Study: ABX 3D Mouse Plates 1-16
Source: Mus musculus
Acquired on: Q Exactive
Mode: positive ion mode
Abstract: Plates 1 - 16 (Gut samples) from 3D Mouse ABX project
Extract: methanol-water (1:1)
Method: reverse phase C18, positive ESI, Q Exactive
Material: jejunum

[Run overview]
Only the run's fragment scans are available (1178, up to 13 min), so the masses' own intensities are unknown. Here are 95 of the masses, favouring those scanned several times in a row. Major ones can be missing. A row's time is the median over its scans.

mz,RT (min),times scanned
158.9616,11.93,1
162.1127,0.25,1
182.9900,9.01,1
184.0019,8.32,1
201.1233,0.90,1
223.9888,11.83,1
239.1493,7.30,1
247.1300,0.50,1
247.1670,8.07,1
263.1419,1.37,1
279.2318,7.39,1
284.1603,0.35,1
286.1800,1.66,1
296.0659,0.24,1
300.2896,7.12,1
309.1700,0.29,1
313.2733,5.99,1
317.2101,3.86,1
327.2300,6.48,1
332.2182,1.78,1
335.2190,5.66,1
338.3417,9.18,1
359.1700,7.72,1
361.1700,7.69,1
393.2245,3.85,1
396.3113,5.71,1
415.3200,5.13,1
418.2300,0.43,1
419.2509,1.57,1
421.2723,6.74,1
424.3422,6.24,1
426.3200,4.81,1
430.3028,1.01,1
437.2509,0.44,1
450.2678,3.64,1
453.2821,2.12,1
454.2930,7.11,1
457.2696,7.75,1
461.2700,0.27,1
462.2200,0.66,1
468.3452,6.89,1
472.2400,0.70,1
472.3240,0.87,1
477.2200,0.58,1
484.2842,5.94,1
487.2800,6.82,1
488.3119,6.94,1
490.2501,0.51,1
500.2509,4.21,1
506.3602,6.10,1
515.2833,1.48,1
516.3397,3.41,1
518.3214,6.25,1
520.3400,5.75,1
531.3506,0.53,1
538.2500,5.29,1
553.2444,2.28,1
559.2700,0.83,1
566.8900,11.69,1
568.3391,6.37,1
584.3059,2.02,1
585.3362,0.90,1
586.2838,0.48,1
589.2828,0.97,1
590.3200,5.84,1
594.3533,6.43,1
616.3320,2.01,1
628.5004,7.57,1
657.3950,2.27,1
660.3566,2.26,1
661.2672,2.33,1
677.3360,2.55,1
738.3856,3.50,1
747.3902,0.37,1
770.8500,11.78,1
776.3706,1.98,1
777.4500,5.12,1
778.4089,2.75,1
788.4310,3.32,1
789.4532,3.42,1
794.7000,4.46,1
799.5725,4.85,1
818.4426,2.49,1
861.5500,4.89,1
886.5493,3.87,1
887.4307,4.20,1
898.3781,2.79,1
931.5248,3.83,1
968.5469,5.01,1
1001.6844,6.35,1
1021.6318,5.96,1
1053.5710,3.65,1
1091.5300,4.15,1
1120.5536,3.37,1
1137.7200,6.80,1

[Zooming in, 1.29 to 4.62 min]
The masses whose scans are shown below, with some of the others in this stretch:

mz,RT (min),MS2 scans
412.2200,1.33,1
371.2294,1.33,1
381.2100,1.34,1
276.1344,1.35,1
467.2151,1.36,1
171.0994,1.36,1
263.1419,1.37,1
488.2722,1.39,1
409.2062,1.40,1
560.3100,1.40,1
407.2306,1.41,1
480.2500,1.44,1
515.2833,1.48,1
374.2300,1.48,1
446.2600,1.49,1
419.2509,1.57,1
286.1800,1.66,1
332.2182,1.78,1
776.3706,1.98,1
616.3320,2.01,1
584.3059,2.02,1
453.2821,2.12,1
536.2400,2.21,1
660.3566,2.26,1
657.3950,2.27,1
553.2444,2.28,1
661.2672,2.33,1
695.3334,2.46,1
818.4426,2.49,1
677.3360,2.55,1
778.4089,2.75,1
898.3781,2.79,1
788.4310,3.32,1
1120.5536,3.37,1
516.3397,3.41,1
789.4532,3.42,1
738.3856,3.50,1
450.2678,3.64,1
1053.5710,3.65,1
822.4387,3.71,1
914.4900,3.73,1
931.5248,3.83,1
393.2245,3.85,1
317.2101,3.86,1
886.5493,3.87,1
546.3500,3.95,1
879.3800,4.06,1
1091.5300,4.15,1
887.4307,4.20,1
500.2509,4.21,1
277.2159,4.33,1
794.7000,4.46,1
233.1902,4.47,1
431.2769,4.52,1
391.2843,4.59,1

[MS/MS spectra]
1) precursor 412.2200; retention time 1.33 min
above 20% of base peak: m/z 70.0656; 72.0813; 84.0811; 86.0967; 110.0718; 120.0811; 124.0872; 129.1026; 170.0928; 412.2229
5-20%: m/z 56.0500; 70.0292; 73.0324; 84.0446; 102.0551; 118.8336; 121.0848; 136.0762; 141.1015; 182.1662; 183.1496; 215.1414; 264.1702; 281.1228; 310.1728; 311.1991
Best ion formula, uncertain: C18H30N5O6+. This ion alone may not settle the call. (p = 0.54).
Assigned peaks: 56.0500 C3H6N+; 70.0292 C3H4NO+; 70.0656 C4H8N+; 72.0813 C4H10N+; 84.0446 C4H6NO+; 84.0811 C5H10N+; 86.0967 C5H12N+; 102.0551 C4H8NO2+; 110.0718 C5H8N3+; 120.0811 C8H10N+; 124.0872 C6H10N3+; 136.0762 C8H10NO+; 141.1015 C7H13N2O+; 170.0928 C7H12N3O2+; 182.1662 C10H20N3+; 183.1496 C10H19N2O+; 264.1702 C14H22N3O2+; 310.1728 C10H24N5O6+; 412.2229 precursor

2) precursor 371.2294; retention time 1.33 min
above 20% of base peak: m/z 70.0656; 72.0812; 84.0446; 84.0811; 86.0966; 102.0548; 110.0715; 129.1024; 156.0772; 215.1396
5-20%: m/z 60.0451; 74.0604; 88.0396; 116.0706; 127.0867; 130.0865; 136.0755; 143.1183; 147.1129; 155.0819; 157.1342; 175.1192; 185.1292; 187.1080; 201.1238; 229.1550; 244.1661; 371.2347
Likely formula C17H30N4O5 ([M+H]+, ion C17H31N4O5+). This scan alone may not settle the call. (p = 0.87).
Assigned peaks: 60.0451 C2H6NO+; 70.0656 C4H8N+; 72.0812 C4H10N+; 74.0604 C3H8NO+; 84.0446 C4H6NO+; 84.0811 C5H10N+; 86.0966 C5H12N+; 88.0396 C3H6NO2+; 102.0548 C4H8NO2+; 110.0715 C5H8N3+; 116.0706 C5H10NO2+; 127.0867 C6H11N2O+; 130.0865 C6H12NO2+; 136.0755 C8H10NO+; 143.1183 C7H15N2O+; 147.1129 C6H15N2O2+; 155.0819 C7H11N2O2+; 156.0772 C6H10N3O2+; 157.1342 C8H17N2O+; 175.1192 C6H15N4O2+; 185.1292 C9H17N2O2+; 187.1080 C8H15N2O3+; 201.1238 C9H17N2O3+; 215.1396 C10H19N2O3+; 229.1550 C11H21N2O3+; 244.1661 C11H22N3O3+

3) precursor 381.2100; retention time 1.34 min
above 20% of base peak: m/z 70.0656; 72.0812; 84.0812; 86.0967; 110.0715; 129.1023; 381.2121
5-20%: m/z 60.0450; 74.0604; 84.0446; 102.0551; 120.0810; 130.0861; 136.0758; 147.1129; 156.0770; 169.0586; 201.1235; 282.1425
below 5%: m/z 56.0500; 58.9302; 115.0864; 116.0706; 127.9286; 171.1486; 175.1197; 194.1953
Likely formula C16H30N4O5 ([M+Na]+, ion C16H30N4NaO5+). This ion alone may not settle the call. (p = 0.80).
Assigned peaks: 56.0500 C3H6N+; 60.0450 C2H6NO+; 70.0656 C4H8N+; 72.0812 C4H10N+; 74.0604 C3H8NO+; 84.0446 C4H6NO+; 84.0812 C5H10N+; 86.0967 C5H12N+; 102.0551 C4H8NO2+; 110.0715 C5H8N3+; 115.0864 C5H11N2O+; 116.0706 C5H10NO2+; 120.0810 C8H10N+; 130.0861 C6H12NO2+; 136.0758 C8H10NO+; 147.1129 C6H15N2O2+; 156.0770 C6H10N3O2+; 169.0586 C5H10N2NaO3+; 171.1486 C9H19N2O+; 175.1197 C6H15N4O2+; 201.1235 C9H17N2O3+; 282.1425 C11H21N3NaO4+ (C5H9NO lost); 381.2121 precursor

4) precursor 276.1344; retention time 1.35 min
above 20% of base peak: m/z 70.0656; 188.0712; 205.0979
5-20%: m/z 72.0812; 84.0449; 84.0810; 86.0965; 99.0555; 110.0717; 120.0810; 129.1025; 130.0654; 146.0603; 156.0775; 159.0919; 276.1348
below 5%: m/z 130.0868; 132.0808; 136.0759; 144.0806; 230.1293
[M+H]+ of C14H17N3O3; probably Alanyl-tryptophan, CC(N)C(=O)NC(Cc1c[nH]c2ccccc12)C(=O)O or a near isomer. (p = 0.71). Likely class: Carboxylic acids and derivatives.
Assigned peaks: 70.0656 C4H8N+; 72.0812 C4H10N+; 84.0449 C4H6NO+; 84.0810 C5H10N+; 86.0965 C5H12N+; 99.0555 C4H7N2O+; 110.0717 C5H8N3+; 120.0810 C8H10N+; 130.0654 C9H8N+; 146.0603 C9H8NO+; 156.0775 C6H10N3O2+; 159.0919 C10H11N2+; 188.0712 C11H10NO2+ (C3H8N2O lost); 205.0979 C11H13N2O2+ (C3H5NO lost); 276.1348 precursor

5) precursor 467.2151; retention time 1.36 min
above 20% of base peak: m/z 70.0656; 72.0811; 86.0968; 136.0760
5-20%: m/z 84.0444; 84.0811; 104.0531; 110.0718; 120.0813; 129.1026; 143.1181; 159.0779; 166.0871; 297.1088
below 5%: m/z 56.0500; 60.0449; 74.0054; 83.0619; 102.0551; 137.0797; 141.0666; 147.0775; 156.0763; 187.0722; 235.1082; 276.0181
Best ion formula, uncertain: C21H31N4O8+. (p = 0.66).
Assigned peaks: 70.0656 C4H8N+; 72.0811 C4H10N+; 84.0444 C4H6NO+; 84.0811 C5H10N+; 86.0968 C5H12N+; 102.0551 C4H8NO2+; 110.0718 C5H8N3+; 120.0813 C8H10N+; 136.0760 C8H10NO+; 141.0666 C6H9N2O2+; 143.1181 C7H15N2O+; 156.0763 C6H10N3O2+; 166.0871 C9H12NO2+; 297.1088 C13H17N2O6+

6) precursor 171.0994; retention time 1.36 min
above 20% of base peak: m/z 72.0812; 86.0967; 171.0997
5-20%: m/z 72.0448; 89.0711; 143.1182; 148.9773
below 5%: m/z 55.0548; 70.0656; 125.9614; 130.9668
Unassigned.

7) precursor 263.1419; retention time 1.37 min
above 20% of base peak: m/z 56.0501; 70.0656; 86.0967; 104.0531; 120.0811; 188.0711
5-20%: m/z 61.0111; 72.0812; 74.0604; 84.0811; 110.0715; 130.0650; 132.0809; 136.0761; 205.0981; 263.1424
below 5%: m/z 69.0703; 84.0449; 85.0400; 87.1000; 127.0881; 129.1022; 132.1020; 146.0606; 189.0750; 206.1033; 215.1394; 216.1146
Likely formula C11H22N2O3S ([M+H]+, ion C11H23N2O3S+). This scan alone may not settle the call. (p = 0.74).
Assigned peaks: 56.0501 C3H6N+; 61.0111 C2H5S+; 70.0656 C4H8N+; 72.0812 C4H10N+; 74.0604 C3H8NO+; 84.0449 C4H6NO+; 84.0811 C5H10N+; 85.0400 C3H5N2O+; 86.0967 C5H12N+; 104.0531 C4H10NS+; 120.0811 C8H10N+; 130.0650 C9H8N+; 132.0809 C9H10N+; 136.0761 C8H10NO+; 215.1394 C10H19N2O3+ (CH4S lost); 263.1424 precursor

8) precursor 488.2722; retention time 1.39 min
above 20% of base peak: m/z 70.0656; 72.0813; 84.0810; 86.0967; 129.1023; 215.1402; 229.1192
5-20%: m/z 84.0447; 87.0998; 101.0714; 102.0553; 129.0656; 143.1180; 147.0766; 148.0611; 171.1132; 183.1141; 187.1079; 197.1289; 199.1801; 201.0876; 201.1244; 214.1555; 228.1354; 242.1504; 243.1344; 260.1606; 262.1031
Best ion formula, uncertain: C21H38N5O8+. (p = 0.68).
Assigned peaks: 70.0656 C4H8N+; 72.0813 C4H10N+; 84.0447 C4H6NO+; 84.0810 C5H10N+; 86.0967 C5H12N+; 101.0714 C4H9N2O+; 102.0553 C4H8NO2+; 129.0656 C5H9N2O2+; 143.1180 C7H15N2O+; 147.0766 C5H11N2O3+; 171.1132 C8H15N2O2+; 183.1141 C9H15N2O2+; 187.1079 C8H15N2O3+; 197.1289 C10H17N2O2+; 199.1801 C11H23N2O+; 201.0876 C8H13N2O4+; 201.1244 C9H17N2O3+; 214.1555 C10H20N3O2+; 215.1402 C10H19N2O3+; 228.1354 C10H18N3O3+; 229.1192 C10H17N2O4+; 242.1504 C11H20N3O3+; 243.1344 C11H19N2O4+; 260.1606 C11H22N3O4+; 262.1031 C9H16N3O6+

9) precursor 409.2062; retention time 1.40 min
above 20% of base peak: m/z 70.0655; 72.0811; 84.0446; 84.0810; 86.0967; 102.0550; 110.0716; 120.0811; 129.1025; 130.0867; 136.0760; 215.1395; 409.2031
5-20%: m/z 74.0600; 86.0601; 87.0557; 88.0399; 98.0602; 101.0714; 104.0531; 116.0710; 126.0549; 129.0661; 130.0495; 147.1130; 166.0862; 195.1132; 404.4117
Fragments with one fitting formula: 147.1130 C6H15N2O2+, 136.0760 C8H10NO+, 130.0867 C6H12NO2+, 130.0495 C5H8NO3+, 129.0661 C5H9N2O2+, 120.0811 C8H10N+, 116.0710 C5H10NO2+, 110.0716 C5H8N3+, 102.0550 C4H8NO2+, 101.0714 C4H9N2O+, 98.0602 C5H8NO+, 88.0399 C3H6NO2+, 87.0557 C3H7N2O+, 86.0967 C5H12N+, 86.0601 C4H8NO+, 84.0810 C5H10N+, 84.0446 C4H6NO+, 74.0600 C3H8NO+, 72.0811 C4H10N+, 70.0655 C4H8N+. Often a marker: 136.0760 (tyrosine immonium), 120.0811 (phenylalanine immonium), 110.0716 (histidine immonium); isomers are possible.

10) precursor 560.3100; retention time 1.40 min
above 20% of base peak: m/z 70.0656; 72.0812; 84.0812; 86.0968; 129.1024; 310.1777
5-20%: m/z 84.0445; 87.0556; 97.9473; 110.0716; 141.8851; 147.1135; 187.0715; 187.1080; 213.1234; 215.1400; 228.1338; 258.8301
Fragments with one fitting formula: 147.1135 C6H15N2O2+, 110.0716 C5H8N3+, 87.0556 C3H7N2O+, 86.0968 C5H12N+, 84.0812 C5H10N+, 84.0445 C4H6NO+, 72.0812 C4H10N+, 70.0656 C4H8N+. Often a marker: 86.0968 (leucine or isoleucine immonium), 84.0812 (lysine or pipecolate immonium), 70.0656 (proline immonium); isomers are possible.

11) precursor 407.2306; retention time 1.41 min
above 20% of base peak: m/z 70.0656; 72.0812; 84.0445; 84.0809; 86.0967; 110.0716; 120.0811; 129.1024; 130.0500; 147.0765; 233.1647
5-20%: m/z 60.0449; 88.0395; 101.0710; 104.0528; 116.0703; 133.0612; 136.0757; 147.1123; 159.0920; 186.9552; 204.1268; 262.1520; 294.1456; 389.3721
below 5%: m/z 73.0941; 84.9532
[M+H]+ of C20H30N4O5; a weak lead is Leu-Phe-Gln, CC(C)CC(N)C(=O)NC(Cc1ccccc1)C(=O)NC(CCC(N)=O)C(=O)O or something close to it. (p = 0.53).
Structure candidates for C20H30N4O5 [M+H]+, most likely first: Leu-Phe-Gln, CC(C)CC(N)C(=O)NC(Cc1ccccc1)C(=O)NC(CCC(N)=O)C(=O)O (0.21); Ile-Phe-Gln, CCC(C)C(N)C(=O)NC(Cc1ccccc1)C(=O)NC(CCC(N)=O)C(=O)O (0.18); something else (0.61)
Assigned peaks: 60.0449 C2H6NO+; 70.0656 C4H8N+; 72.0812 C4H10N+; 84.0445 C4H6NO+; 84.0809 C5H10N+; 86.0967 C5H12N+; 88.0395 C3H6NO2+; 101.0710 C4H9N2O+; 110.0716 C5H8N3+; 116.0703 C5H10NO2+; 120.0811 C8H10N+; 130.0500 C5H8NO3+; 133.0612 C4H9N2O3+; 136.0757 C8H10NO+; 147.0765 C5H11N2O3+; 147.1123 C6H15N2O2+; 159.0920 C10H11N2+; 233.1647 C14H21N2O+; 294.1456 C14H20N3O4+

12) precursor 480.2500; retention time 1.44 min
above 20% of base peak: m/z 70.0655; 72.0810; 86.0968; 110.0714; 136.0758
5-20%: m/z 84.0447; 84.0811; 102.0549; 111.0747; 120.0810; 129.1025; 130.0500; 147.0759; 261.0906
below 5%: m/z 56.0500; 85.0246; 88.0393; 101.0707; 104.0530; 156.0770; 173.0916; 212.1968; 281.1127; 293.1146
Fragments with one fitting formula: 147.0759 C5H11N2O3+, 136.0758 C8H10NO+, 130.0500 C5H8NO3+, 120.0810 C8H10N+, 110.0714 C5H8N3+, 102.0549 C4H8NO2+, 86.0968 C5H12N+, 84.0811 C5H10N+, 84.0447 C4H6NO+, 72.0810 C4H10N+, 70.0655 C4H8N+. Often a marker: 136.0758 (tyrosine immonium), 120.0810 (phenylalanine immonium), 110.0714 (histidine immonium); isomers are possible. Ranked ion formulas (unconfirmed): C27H34N3O5+, score 0.35.

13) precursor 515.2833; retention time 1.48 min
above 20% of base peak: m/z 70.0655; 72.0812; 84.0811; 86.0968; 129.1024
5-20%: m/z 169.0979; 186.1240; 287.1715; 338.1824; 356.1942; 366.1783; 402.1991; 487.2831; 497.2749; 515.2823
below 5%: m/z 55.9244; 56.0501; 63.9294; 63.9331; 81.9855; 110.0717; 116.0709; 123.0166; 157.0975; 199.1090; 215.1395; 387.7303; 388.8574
Best ion formula, uncertain: C22H39N6O8+. This ion alone may not settle the call. (p = 0.60).
Assigned peaks: 70.0655 C4H8N+; 72.0812 C4H10N+; 84.0811 C5H10N+; 86.0968 C5H12N+; 169.0979 C8H13N2O2+; 186.1240 C8H16N3O2+; 199.1090 C9H15N2O3+; 215.1395 C10H19N2O3+; 287.1715 C12H23N4O4+; 356.1942 C15H26N5O5+; 366.1783 C16H24N5O5+; 402.1991 C16H28N5O7+; 497.2749 C22H37N6O7+ (H2O lost); 515.2823 precursor

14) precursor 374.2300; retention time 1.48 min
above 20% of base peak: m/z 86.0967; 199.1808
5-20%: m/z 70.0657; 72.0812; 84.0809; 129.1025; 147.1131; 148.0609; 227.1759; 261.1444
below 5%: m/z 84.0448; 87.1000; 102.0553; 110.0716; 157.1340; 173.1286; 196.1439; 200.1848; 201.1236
[M+H]+ of C17H31N3O6; a weak lead is Ile-Ile-Glu, CCC(C)C(N)C(=O)NC(C(=O)NC(CCC(=O)O)C(=O)O)C(C)CC or something close to it. (p = 0.51).
Structure candidates for C17H31N3O6 [M+H]+, most likely first: Ile-Ile-Glu, CCC(C)C(N)C(=O)NC(C(=O)NC(CCC(=O)O)C(=O)O)C(C)CC (0.16); Leu-Leu-Glu, CC(C)CC(N)C(=O)NC(CC(C)C)C(=O)NC(CCC(=O)O)C(=O)O (0.10); Ile-Leu-Glu, CCC(C)C(N)C(=O)NC(CC(C)C)C(=O)NC(CCC(=O)O)C(=O)O (0.07); Leu-Ile-Glu, CCC(C)C(NC(=O)C(N)CC(C)C)C(=O)NC(CCC(=O)O)C(=O)O (0.05); something else (0.62)
Assigned peaks: 70.0657 C4H8N+; 72.0812 C4H10N+; 84.0809 C5H10N+; 86.0967 C5H12N+; 147.1131 C6H15N2O2+; 148.0609 C5H10NO4+; 173.1286 C8H17N2O2+; 196.1439 C10H18N3O+; 199.1808 C11H23N2O+; 227.1759 C12H23N2O2+; 261.1444 C11H21N2O5+

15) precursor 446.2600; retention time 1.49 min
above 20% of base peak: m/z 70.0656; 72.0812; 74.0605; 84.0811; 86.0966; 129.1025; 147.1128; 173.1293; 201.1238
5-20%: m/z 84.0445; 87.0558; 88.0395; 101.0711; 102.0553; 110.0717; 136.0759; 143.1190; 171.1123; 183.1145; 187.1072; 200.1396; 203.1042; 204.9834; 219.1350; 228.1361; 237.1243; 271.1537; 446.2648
Likely formula C19H35N5O7 ([M+H]+, ion C19H36N5O7+). This scan alone may not settle the call. (p = 0.86).
Structure candidates for C19H35N5O7 [M+H]+, most likely first: CC(C)CC(NC(=O)C(CO)NC(=O)C(CCC(N)=O)NC(=O)C(N)C(C)C)C(=O)O (in silico) (0.08); CCC(C)C(NC(=O)C(CO)NC(=O)C(CCC(N)=O)NC(=O)C(N)C(C)C)C(=O)O (in silico) (0.04); something else (0.88)
Assigned peaks: 70.0656 C4H8N+; 72.0812 C4H10N+; 74.0605 C3H8NO+; 84.0445 C4H6NO+; 84.0811 C5H10N+; 86.0966 C5H12N+; 87.0558 C3H7N2O+; 88.0395 C3H6NO2+; 101.0711 C4H9N2O+; 102.0553 C4H8NO2+; 110.0717 C5H8N3+; 136.0759 C8H10NO+; 143.1190 C7H15N2O+; 147.1128 C6H15N2O2+; 171.1123 C8H15N2O2+; 173.1293 C8H17N2O2+; 187.1072 C8H15N2O3+; 200.1396 C9H18N3O2+; 201.1238 C9H17N2O3+; 219.1350 C9H19N2O4+; 237.1243 C12H17N2O3+; 271.1537 C14H23O5+; 446.2648 precursor

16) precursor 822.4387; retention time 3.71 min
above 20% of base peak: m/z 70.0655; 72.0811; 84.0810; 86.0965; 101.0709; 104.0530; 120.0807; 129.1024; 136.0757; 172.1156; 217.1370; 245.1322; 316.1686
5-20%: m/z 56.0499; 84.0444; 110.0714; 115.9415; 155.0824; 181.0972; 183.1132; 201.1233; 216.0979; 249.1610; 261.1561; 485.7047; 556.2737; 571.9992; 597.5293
Fragments with one fitting formula: 136.0757 C8H10NO+, 120.0807 C8H10N+, 110.0714 C5H8N3+, 101.0709 C4H9N2O+, 86.0965 C5H12N+, 84.0810 C5H10N+, 84.0444 C4H6NO+, 72.0811 C4H10N+, 70.0655 C4H8N+, 56.0499 C3H6N+. Often a marker: 136.0757 (tyrosine immonium), 120.0807 (phenylalanine immonium), 86.0965 (leucine or isoleucine immonium); isomers are possible.

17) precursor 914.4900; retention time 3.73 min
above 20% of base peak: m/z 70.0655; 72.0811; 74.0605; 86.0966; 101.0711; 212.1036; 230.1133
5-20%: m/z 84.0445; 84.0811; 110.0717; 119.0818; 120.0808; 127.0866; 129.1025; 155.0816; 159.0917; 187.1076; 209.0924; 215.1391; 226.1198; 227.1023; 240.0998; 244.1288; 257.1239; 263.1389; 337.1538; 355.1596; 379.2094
Fragments with one fitting formula: 159.0917 C10H11N2+, 155.0816 C7H11N2O2+, 120.0808 C8H10N+, 119.0818 C4H11N2O2+, 101.0711 C4H9N2O+, 86.0966 C5H12N+, 84.0811 C5H10N+, 84.0445 C4H6NO+, 74.0605 C3H8NO+, 72.0811 C4H10N+, 70.0655 C4H8N+. Often a marker: 120.0808 (phenylalanine immonium), 86.0966 (leucine or isoleucine immonium), 84.0445 (glutamate or glutamine fragment); isomers are possible.

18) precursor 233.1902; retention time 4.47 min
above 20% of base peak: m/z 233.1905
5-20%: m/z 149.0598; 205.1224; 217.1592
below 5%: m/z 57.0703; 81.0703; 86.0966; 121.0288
Best ion formula, uncertain: C16H25O+. This ion alone may not settle the call.

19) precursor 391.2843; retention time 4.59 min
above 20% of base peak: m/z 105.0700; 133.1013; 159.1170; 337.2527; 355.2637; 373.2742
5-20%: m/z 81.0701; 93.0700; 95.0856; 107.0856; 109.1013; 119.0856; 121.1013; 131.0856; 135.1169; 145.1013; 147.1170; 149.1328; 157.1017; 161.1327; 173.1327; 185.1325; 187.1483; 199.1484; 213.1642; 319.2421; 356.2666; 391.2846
Likely formula C24H38O4 ([M+H]+, ion C24H39O4+). (p = 0.81).
Structure candidates for C24H38O4 [M+H]+, most likely first: CC(CCC(=O)O)C1CCC2C3CC(=O)C4CC(O)CCC4(C)C3CCC12C (0.09); 3beta,7beta-Dihydroxychol-5-en-24-oic Acid, CC(CCC(=O)O)C1CCC2C3C(O)C=C4CC(O)CCC4(C)C3CCC12C (0.05); something else (0.86)
Assigned peaks: 81.0701 C6H9+; 93.0700 C7H9+; 95.0856 C7H11+; 105.0700 C8H9+; 107.0856 C8H11+; 109.1013 C8H13+; 119.0856 C9H11+; 121.1013 C9H13+; 131.0856 C10H11+; 133.1013 C10H13+; 135.1169 C10H15+; 145.1013 C11H13+; 147.1170 C11H15+; 149.1328 C11H17+; 157.1017 C12H13+; 159.1170 C12H15+; 161.1327 C12H17+; 173.1327 C13H17+; 185.1325 C14H17+; 187.1483 C14H19+; 199.1484 C15H19+; 213.1642 C16H21+; 319.2421 C24H31+; 337.2527 C24H33O+ (3 H2O lost); 355.2637 C24H35O2+ (2 H2O lost); 373.2742 C24H37O3+ (H2O lost); 391.2846 precursor

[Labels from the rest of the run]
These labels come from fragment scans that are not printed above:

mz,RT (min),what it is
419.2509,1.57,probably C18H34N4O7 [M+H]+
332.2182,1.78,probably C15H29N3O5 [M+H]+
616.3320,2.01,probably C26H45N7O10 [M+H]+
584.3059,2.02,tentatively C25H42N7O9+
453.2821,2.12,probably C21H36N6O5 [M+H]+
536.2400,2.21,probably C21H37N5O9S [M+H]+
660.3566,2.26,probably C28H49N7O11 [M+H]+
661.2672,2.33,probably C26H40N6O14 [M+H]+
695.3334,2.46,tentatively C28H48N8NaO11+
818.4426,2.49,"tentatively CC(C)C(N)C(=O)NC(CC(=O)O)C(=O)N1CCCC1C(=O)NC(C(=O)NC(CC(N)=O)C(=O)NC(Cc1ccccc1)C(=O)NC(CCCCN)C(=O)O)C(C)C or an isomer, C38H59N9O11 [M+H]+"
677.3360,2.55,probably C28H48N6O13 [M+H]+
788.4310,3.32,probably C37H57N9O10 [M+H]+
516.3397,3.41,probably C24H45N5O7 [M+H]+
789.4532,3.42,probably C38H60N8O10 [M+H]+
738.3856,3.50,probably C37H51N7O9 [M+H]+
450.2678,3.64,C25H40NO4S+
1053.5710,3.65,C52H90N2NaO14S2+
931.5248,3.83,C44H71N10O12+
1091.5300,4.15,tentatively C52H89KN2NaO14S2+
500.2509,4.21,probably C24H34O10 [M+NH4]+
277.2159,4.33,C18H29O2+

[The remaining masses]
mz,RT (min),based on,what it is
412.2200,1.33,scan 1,tentatively C18H30N5O6+
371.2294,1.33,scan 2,probably C17H30N4O5 [M+H]+
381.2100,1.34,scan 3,probably C16H30N4O5 [M+Na]+
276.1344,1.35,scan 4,"likely Alanyl-tryptophan or an isomer, C14H17N3O3 [M+H]+"
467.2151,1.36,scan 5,tentatively C21H31N4O8+
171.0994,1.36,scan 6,unassigned
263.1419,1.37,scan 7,probably C11H22N2O3S [M+H]+
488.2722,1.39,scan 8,tentatively C21H38N5O8+
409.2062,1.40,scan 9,unassigned
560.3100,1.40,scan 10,unassigned
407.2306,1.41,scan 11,"tentatively Leu-Phe-Gln or an isomer, C20H30N4O5 [M+H]+"
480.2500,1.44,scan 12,unassigned
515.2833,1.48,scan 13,tentatively C22H39N6O8+
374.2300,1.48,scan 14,"tentatively Ile-Ile-Glu or an isomer, C17H31N3O6 [M+H]+"
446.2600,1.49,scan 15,probably C19H35N5O7 [M+H]+
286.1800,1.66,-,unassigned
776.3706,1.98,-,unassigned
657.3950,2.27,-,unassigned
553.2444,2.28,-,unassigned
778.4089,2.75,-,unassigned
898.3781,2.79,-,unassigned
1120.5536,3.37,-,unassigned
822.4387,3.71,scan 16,unassigned
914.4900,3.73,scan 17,unassigned
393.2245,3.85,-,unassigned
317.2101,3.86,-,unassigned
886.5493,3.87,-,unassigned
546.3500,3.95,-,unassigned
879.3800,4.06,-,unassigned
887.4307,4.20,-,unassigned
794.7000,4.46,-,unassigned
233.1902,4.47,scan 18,tentatively C16H25O+
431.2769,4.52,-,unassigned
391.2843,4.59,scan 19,probably C24H38O4 [M+H]+